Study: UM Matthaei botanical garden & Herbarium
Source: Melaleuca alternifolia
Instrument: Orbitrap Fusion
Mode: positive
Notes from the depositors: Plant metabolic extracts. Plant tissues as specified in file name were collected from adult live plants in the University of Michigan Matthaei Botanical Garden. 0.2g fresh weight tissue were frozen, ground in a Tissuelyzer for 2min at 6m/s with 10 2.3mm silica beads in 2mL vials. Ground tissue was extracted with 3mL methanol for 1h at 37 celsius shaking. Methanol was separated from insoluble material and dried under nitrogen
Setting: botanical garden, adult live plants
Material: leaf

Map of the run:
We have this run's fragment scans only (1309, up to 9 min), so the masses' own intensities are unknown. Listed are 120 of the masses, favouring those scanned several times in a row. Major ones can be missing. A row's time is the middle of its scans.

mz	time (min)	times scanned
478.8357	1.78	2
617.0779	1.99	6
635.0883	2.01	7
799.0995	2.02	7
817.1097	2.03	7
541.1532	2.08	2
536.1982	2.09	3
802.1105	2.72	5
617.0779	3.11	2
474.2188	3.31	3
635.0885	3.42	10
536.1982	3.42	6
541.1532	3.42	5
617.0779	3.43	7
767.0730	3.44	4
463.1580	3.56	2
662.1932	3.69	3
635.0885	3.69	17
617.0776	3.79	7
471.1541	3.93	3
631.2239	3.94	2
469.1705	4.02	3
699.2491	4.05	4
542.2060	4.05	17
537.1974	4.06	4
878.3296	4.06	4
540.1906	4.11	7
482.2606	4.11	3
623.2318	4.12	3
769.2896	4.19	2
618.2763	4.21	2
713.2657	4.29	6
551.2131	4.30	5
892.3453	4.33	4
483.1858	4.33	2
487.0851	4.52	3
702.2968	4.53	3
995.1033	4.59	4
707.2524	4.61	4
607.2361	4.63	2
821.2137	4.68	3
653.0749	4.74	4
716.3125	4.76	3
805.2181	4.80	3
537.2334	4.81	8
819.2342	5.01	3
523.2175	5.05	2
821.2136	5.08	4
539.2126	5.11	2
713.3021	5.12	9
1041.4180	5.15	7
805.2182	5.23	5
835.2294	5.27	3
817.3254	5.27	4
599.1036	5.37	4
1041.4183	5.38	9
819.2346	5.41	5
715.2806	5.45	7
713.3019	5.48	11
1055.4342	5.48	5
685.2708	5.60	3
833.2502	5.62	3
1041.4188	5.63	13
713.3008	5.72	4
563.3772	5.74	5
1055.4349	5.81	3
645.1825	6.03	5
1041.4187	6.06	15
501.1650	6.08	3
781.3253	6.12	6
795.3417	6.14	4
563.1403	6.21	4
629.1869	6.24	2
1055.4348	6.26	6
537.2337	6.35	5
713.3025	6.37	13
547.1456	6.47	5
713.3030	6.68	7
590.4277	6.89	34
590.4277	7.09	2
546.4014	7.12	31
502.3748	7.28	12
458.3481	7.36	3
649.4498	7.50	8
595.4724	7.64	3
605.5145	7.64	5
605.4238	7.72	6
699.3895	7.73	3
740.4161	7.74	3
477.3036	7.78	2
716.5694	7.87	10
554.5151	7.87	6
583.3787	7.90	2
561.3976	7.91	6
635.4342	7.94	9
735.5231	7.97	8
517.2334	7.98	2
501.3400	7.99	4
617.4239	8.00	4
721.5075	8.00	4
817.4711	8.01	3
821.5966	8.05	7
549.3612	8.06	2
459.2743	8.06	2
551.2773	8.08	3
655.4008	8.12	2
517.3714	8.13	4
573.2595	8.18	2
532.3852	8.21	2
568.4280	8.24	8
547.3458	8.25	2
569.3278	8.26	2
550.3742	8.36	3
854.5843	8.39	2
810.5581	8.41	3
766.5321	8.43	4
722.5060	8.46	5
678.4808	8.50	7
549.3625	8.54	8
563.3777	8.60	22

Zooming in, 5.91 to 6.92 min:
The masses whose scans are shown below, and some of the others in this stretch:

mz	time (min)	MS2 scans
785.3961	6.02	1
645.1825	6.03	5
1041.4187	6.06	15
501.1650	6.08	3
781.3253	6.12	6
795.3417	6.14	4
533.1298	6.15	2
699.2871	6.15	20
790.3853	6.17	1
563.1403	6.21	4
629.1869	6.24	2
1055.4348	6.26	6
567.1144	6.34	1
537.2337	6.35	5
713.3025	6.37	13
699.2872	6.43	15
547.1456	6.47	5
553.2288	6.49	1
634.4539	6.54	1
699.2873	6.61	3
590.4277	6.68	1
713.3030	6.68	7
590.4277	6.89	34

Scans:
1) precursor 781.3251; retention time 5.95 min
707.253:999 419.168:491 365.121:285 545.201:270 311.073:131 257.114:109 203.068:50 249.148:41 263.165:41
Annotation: Ion formula probably C36H54NaO17+. Another ion of the same compound would help confirm this.
Peak assignments: 203.068 = C10H12NaO3+ | 249.148 = C15H21O3+ | 257.114 = C14H18NaO3+ | 263.165 = C16H23O3+ | 311.073 = C12H16NaO8+ | 365.121 = C16H22NaO8+ | 419.168 = C20H28NaO8+ | 545.201 = C26H34NaO11+ | 707.253 = C32H44NaO16+ (C4H10O lost)

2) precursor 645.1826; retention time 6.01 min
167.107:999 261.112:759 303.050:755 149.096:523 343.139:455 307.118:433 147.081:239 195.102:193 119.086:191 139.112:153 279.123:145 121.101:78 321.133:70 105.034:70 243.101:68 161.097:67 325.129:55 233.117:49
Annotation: Ion formula probably C31H33O15+.
Peak assignments: 105.034 = C7H5O+ | 119.086 = C9H11+ | 121.101 = C9H13+ | 139.112 = C9H15O+ | 147.081 = C10H11O+ | 149.096 = C10H13O+ | 161.097 = C11H13O+ | 167.107 = C10H15O2+ | 195.102 = C11H15O3+ | 233.117 = C14H17O3+ | 243.101 = C15H15O3+ | 261.112 = C15H17O4+ | 279.123 = C15H19O5+ | 303.050 = C15H11O7+ | 307.118 = C16H19O6+ | 321.133 = C17H21O6+ | 325.129 = C16H21O7+ | 343.139 = C16H23O8+

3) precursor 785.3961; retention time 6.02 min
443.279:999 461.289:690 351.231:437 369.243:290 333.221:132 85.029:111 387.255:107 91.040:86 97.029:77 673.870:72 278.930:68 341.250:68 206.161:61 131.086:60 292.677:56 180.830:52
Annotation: Ion formula probably C39H61O16+. Class: Steroids and steroid derivatives.
Peak assignments: 85.029 = C4H5O2+ | 91.040 = C3H7O3+ | 97.029 = C5H5O2+ | 131.086 = C10H11+ | 333.221 = C24H29O+ | 351.231 = C24H31O2+ | 369.243 = C24H33O3+ | 387.255 = C24H35O4+ | 443.279 = C27H39O5+ | 461.289 = C27H41O6+

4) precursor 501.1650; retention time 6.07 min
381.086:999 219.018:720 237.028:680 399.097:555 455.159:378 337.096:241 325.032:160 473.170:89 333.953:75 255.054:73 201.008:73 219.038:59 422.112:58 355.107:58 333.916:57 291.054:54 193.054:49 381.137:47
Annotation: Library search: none. Candidate ion formulas, none certain: C20H29N4O9S+ 0.10. Mass differences fit CH2O2 to 455.159.

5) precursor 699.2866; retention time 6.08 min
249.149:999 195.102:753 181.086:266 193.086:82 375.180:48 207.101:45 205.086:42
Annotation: Formula C33H46O16 ([M+H]+), rings plus double bonds: 11. No structure assigned.
Peak assignments: 181.086 = C10H13O3+ | 193.086 = C11H13O3+ | 195.102 = C11H15O3+ | 205.086 = C12H13O3+ | 207.101 = C12H15O3+ | 249.149 = C15H21O3+ | 375.180 = C21H27O6+

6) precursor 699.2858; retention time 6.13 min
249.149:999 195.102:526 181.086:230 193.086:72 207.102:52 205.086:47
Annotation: Formula only (level 4): C33H46O16, [M+H]+.
Peak assignments: 181.086 = C10H13O3+ | 193.086 = C11H13O3+ | 195.102 = C11H15O3+ | 205.086 = C12H13O3+ | 207.102 = C12H15O3+ | 249.149 = C15H21O3+

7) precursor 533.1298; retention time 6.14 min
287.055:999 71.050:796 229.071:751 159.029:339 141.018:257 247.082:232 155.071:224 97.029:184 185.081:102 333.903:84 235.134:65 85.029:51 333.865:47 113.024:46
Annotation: Ion C25H25O13+, likely [M+H]+ of C25H24O13; structure open. Class: Flavonoids.
Peak assignments: 71.050 = C4H7O+ | 85.029 = C4H5O2+ | 97.029 = C5H5O2+ | 113.024 = C5H5O3+ | 141.018 = C6H5O4+ | 155.071 = C8H11O3+ | 159.029 = C6H7O5+ | 185.081 = C9H13O4+ | 229.071 = C10H13O6+ | 235.134 = C14H19O3+ | 247.082 = C10H15O7+ | 287.055 = C15H11O6+
Candidates for C25H24O13 [M+H]+, with the chance of each: 0.11 CCCC(=O)OC1C(Oc2c(-c3ccc(O)cc3)oc3cc(O)cc(O)c3c2=O)OC(C(=O)O)C(O)C1O (in silico) | 0.89 something else

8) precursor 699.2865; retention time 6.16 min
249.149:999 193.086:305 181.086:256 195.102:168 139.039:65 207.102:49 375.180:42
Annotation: Level 4: C33H46O16 | [M+H]+.
Peak assignments: 139.039 = C7H7O3+ | 181.086 = C10H13O3+ | 193.086 = C11H13O3+ | 195.102 = C11H15O3+ | 207.102 = C12H15O3+ | 249.149 = C15H21O3+ | 375.180 = C21H27O6+

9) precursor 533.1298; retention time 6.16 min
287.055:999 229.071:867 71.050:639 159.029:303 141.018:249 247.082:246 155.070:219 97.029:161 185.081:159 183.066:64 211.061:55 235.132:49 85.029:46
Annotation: The ion is C25H25O13+. Class: Flavonoids.
Peak assignments: 71.050 = C4H7O+ | 85.029 = C4H5O2+ | 97.029 = C5H5O2+ | 141.018 = C6H5O4+ | 155.070 = C8H11O3+ | 159.029 = C6H7O5+ | 183.066 = C9H11O4+ | 185.081 = C9H13O4+ | 211.061 = C10H11O5+ | 229.071 = C10H13O6+ | 235.132 = C14H19O3+ | 247.082 = C10H15O7+ | 287.055 = C15H11O6+

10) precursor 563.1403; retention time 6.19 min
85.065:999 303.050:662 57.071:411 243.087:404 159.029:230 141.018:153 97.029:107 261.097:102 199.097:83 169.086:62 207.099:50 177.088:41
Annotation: Tentatively CCC(C)C(=O)OC1C(Oc2cc(O)c3c(=O)c(O)c(-c4ccc(O)cc4)oc3c2O)OC(C(=O)O)C(O)C1O or a related isomer (C26H26O14, [M+H]+). Class: Flavonoids.
Peak assignments: 57.071 = C4H9+ | 85.065 = C5H9O+ | 97.029 = C5H5O2+ | 141.018 = C6H5O4+ | 159.029 = C6H7O5+ | 169.086 = C9H13O3+ | 199.097 = C10H15O4+ | 243.087 = C11H15O6+ | 261.097 = C11H17O7+ | 303.050 = C15H11O7+
Candidates for C26H26O14 [M+H]+, with the chance of each: 0.35 CCC(C)C(=O)OC1C(Oc2cc(O)c3c(=O)c(O)c(-c4ccc(O)cc4)oc3c2O)OC(C(=O)O)C(O)C1O | 0.65 something else

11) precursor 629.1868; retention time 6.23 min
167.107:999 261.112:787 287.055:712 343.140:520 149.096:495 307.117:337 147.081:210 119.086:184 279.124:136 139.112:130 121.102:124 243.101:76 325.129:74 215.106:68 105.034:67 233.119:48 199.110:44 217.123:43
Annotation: Ion formula probably C31H33O14+.
Peak assignments: 105.034 = C7H5O+ | 119.086 = C9H11+ | 121.102 = C9H13+ | 139.112 = C9H15O+ | 147.081 = C10H11O+ | 149.096 = C10H13O+ | 167.107 = C10H15O2+ | 215.106 = C14H15O2+ | 217.123 = C14H17O2+ | 233.119 = C14H17O3+ | 243.101 = C15H15O3+ | 261.112 = C15H17O4+ | 279.124 = C15H19O5+ | 287.055 = C15H11O6+ | 307.117 = C16H19O6+ | 325.129 = C16H21O7+ | 343.140 = C16H23O8+

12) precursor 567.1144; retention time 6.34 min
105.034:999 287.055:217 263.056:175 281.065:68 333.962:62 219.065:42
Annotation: Ion formula probably C28H23O13+.
Peak assignments: 105.034 = C7H5O+ | 219.065 = C12H11O4+ | 263.056 = C13H11O6+ | 281.065 = C13H13O7+ | 287.055 = C15H11O6+

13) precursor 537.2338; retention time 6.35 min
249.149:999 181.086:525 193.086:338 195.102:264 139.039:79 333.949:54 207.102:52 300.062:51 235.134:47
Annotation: Ion formula probably C27H37O11+.
Peak assignments: 139.039 = C7H7O3+ | 181.086 = C10H13O3+ | 193.086 = C11H13O3+ | 195.102 = C11H15O3+ | 207.102 = C12H15O3+ | 235.134 = C14H19O3+ | 249.149 = C15H21O3+

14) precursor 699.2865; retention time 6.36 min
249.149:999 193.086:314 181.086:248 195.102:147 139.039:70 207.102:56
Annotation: Best formula C33H46O16 as [M+H]+; not identified further.
Peak assignments: 139.039 = C7H7O3+ | 181.086 = C10H13O3+ | 193.086 = C11H13O3+ | 195.102 = C11H15O3+ | 207.102 = C12H15O3+ | 249.149 = C15H21O3+

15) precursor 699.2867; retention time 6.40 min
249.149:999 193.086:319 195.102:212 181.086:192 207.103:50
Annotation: Level 4: C33H46O16 | [M+H]+.
Peak assignments: 181.086 = C10H13O3+ | 193.086 = C11H13O3+ | 195.102 = C11H15O3+ | 207.103 = C12H15O3+ | 249.149 = C15H21O3+

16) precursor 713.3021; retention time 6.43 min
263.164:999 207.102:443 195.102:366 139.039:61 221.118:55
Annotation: Ion formula probably C34H49O16+.
Peak assignments: 139.039 = C7H7O3+ | 195.102 = C11H15O3+ | 207.102 = C12H15O3+ | 221.118 = C13H17O3+ | 263.164 = C16H23O3+

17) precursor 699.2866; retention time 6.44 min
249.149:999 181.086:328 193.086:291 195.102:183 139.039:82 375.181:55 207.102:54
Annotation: Ion C33H47O16+; neutral C33H46O16, RDBE 11; structure open.
Peak assignments: 139.039 = C7H7O3+ | 181.086 = C10H13O3+ | 193.086 = C11H13O3+ | 195.102 = C11H15O3+ | 207.102 = C12H15O3+ | 249.149 = C15H21O3+ | 375.181 = C21H27O6+

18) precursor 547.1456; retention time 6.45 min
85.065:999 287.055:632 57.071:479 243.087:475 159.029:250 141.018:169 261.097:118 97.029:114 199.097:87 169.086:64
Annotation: Ion C26H27O13+, likely [M+H]+ of C26H26O13; structure open. Class: Flavonoids.
Peak assignments: 57.071 = C4H9+ | 85.065 = C5H9O+ | 97.029 = C5H5O2+ | 141.018 = C6H5O4+ | 159.029 = C6H7O5+ | 169.086 = C9H13O3+ | 199.097 = C10H15O4+ | 243.087 = C11H15O6+ | 261.097 = C11H17O7+ | 287.055 = C15H11O6+

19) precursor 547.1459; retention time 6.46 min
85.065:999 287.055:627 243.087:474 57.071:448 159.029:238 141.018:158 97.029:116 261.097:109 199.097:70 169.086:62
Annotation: The ion is C26H27O13+. Class: Flavonoids.
Peak assignments: 57.071 = C4H9+ | 85.065 = C5H9O+ | 97.029 = C5H5O2+ | 141.018 = C6H5O4+ | 159.029 = C6H7O5+ | 169.086 = C9H13O3+ | 199.097 = C10H15O4+ | 243.087 = C11H15O6+ | 261.097 = C11H17O7+ | 287.055 = C15H11O6+

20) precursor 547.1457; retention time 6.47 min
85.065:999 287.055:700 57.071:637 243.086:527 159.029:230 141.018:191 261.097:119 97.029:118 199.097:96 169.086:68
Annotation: The ion is C26H27O13+. Class: Flavonoids.
Peak assignments: 57.071 = C4H9+ | 85.065 = C5H9O+ | 97.029 = C5H5O2+ | 141.018 = C6H5O4+ | 159.029 = C6H7O5+ | 169.086 = C9H13O3+ | 199.097 = C10H15O4+ | 243.086 = C11H15O6+ | 261.097 = C11H17O7+ | 287.055 = C15H11O6+

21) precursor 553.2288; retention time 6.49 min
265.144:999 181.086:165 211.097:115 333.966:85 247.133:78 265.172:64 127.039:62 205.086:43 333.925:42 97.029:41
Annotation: Ion formula probably C27H37O12+.
Peak assignments: 97.029 = C5H5O2+ | 127.039 = C6H7O3+ | 181.086 = C10H13O3+ | 205.086 = C12H13O3+ | 211.097 = C11H15O4+ | 247.133 = C15H19O3+ | 265.144 = C15H21O4+

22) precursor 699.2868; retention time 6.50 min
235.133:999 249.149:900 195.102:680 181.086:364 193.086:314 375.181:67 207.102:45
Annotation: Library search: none. Candidate ion formulas, none certain: C33H47O16+ 0.84. Top candidate: [M+H]+ of C33H46O16. Under C33H47O16+: assigned product ions: 375.181 C21H27O6+, 249.149 C15H21O3+, 235.133 C14H19O3+, 207.102 C12H15O3+, 195.102 C11H15O3+, 193.086 C11H13O3+, 181.086 C10H13O3+.

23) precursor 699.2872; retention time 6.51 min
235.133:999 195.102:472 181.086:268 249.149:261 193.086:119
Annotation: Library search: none. Candidate ion formulas, none certain: C33H47O16+ 0.81. Top candidate: [M+H]+ of C33H46O16. Under C33H47O16+: fragments: 249.149 C15H21O3+, 235.133 C14H19O3+, 195.102 C11H15O3+, 193.086 C11H13O3+, 181.086 C10H13O3+.

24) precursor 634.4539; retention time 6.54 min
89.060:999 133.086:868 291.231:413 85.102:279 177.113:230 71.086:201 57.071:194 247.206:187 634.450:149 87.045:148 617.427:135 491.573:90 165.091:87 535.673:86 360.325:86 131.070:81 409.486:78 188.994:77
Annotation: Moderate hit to Nonoxynol-9, CCCCCCCCCc1ccc(OCCOCCOCCOCCOCCOCCOCCOCCOCCO)cc1; C33H60O10 as [M+NH4]+. The formula is firmer than the structure. Belongs to Phenol ethers.
Peak assignments: 57.071 = C4H9+ | 71.086 = C5H11+ | 85.102 = C6H13+ | 87.045 = C4H7O2+ | 89.060 = C4H9O2+ | 131.070 = C6H11O3+ | 133.086 = C6H13O3+ | 165.091 = C10H13O2+ | 177.113 = C8H17O4+ | 247.206 = C17H27O+ | 291.231 = C19H31O2+ | 617.427 = C33H61O10+ (NH3 lost) | 634.450 = C33H64NO10+ precursor

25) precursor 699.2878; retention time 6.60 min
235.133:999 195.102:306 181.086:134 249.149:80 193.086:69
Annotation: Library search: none. Candidate ion formulas, none certain: C33H47O16+ 0.55. Top candidate: [M+H]+ of C33H46O16. Under C33H47O16+: fragments: 249.149 C15H21O3+, 235.133 C14H19O3+, 195.102 C11H15O3+, 193.086 C11H13O3+, 181.086 C10H13O3+.

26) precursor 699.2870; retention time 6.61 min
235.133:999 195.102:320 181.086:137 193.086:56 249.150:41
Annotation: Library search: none. Candidate ion formulas, none certain: C33H47O16+ 0.87. Top candidate: [M+H]+ of C33H46O16. Under C33H47O16+: fragments: 249.150 C15H21O3+, 235.133 C14H19O3+, 195.102 C11H15O3+, 193.086 C11H13O3+, 181.086 C10H13O3+.

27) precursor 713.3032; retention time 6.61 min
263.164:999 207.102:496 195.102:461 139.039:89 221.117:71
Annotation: Ion formula probably C34H49O16+.
Peak assignments: 139.039 = C7H7O3+ | 195.102 = C11H15O3+ | 207.102 = C12H15O3+ | 221.117 = C13H17O3+ | 263.164 = C16H23O3+

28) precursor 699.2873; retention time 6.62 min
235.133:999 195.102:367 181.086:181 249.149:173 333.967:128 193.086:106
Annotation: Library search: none. Candidate ion formulas, none certain: C33H47O16+ 0.83. Top candidate: [M+H]+ of C33H46O16. Under C33H47O16+: fragment formulas: 249.149 C15H21O3+, 235.133 C14H19O3+, 195.102 C11H15O3+, 193.086 C11H13O3+, 181.086 C10H13O3+.

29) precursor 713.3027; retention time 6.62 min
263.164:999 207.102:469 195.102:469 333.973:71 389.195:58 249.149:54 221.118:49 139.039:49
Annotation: Ion formula probably C34H49O16+.
Peak assignments: 139.039 = C7H7O3+ | 195.102 = C11H15O3+ | 207.102 = C12H15O3+ | 221.118 = C13H17O3+ | 249.149 = C15H21O3+ | 263.164 = C16H23O3+ | 389.195 = C22H29O6+

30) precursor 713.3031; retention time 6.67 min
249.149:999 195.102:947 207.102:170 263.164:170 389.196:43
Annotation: Ion formula probably C34H49O16+.
Peak assignments: 195.102 = C11H15O3+ | 207.102 = C12H15O3+ | 249.149 = C15H21O3+ | 263.164 = C16H23O3+ | 389.196 = C22H29O6+

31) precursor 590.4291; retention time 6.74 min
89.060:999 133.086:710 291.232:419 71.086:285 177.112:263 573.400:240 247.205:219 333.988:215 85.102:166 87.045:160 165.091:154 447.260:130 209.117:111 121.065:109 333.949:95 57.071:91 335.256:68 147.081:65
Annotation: Tentatively CCCCCCCCCc1ccc(OCCOCCOCCOCCOCCOCCOCCOCCO)cc1 or a related isomer (C31H56O9, [M+NH4]+). Class: Phenol ethers.
Peak assignments: 57.071 = C4H9+ | 71.086 = C5H11+ | 85.102 = C6H13+ | 87.045 = C4H7O2+ | 121.065 = C8H9O+ | 147.081 = C10H11O+ | 165.091 = C10H13O2+ | 209.117 = C12H17O3+ | 247.205 = C17H27O+ | 291.232 = C19H31O2+ | 447.260 = C22H39O9+ | 573.400 = C31H57O9+ (NH3 lost)
Candidates for C31H56O9 [M+NH4]+, with the chance of each: 0.42 CCCCCCCCCc1ccc(OCCOCCOCCOCCOCCOCCOCCOCCO)cc1 | 0.07 CCCCCCC(C)(C)c1ccc(OCCOCCOCCOCCOCCOCCOCCOCCO)cc1 | 0.03 CCC(C)CCC(CC)c1ccc(OCCOCCOCCOCCOCCOCCOCCOCCO)cc1 | 0.48 something else

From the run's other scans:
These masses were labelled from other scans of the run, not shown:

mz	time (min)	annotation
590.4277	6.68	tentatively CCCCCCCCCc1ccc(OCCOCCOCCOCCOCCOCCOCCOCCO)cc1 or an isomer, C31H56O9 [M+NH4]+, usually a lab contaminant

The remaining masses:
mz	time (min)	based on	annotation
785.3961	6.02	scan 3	tentatively C39H61O16+
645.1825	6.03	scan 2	tentatively C31H33O15+
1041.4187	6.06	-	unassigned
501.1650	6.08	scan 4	unassigned
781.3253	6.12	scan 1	tentatively C36H54NaO17+
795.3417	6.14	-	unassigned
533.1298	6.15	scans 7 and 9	probably C25H24O13 [M+H]+
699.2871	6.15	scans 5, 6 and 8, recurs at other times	probably C33H46O16 [M+H]+ (perhaps background, or a peak's tail)
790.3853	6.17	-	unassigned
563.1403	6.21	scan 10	tentatively CCC(C)C(=O)OC1C(Oc2cc(O)c3c(=O)c(O)c(-c4ccc(O)cc4)oc3c2O)OC(C(=O)O)C(O)C1O or an isomer, C26H26O14 [M+H]+
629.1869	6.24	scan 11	tentatively C31H33O14+
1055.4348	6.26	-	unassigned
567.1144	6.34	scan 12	tentatively C28H23O13+
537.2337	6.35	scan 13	tentatively C27H37O11+
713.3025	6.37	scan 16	tentatively C34H49O16+
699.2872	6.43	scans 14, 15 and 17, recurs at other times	probably C33H46O16 [M+H]+ (perhaps background, or a peak's tail)
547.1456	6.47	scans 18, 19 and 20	probably C26H26O13 [M+H]+
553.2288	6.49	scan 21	tentatively C27H37O12+
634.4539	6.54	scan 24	tentatively Nonoxynol-9 or an isomer, C33H60O10 [M+NH4]+, usually a lab contaminant
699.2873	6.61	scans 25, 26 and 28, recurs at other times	unassigned (perhaps background, or a peak's tail)
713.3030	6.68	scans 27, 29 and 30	tentatively C34H49O16+
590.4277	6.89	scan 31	tentatively CCCCCCCCCc1ccc(OCCOCCOCCOCCOCCOCCOCCOCCO)cc1 or an isomer, C31H56O9 [M+NH4]+, usually a lab contaminant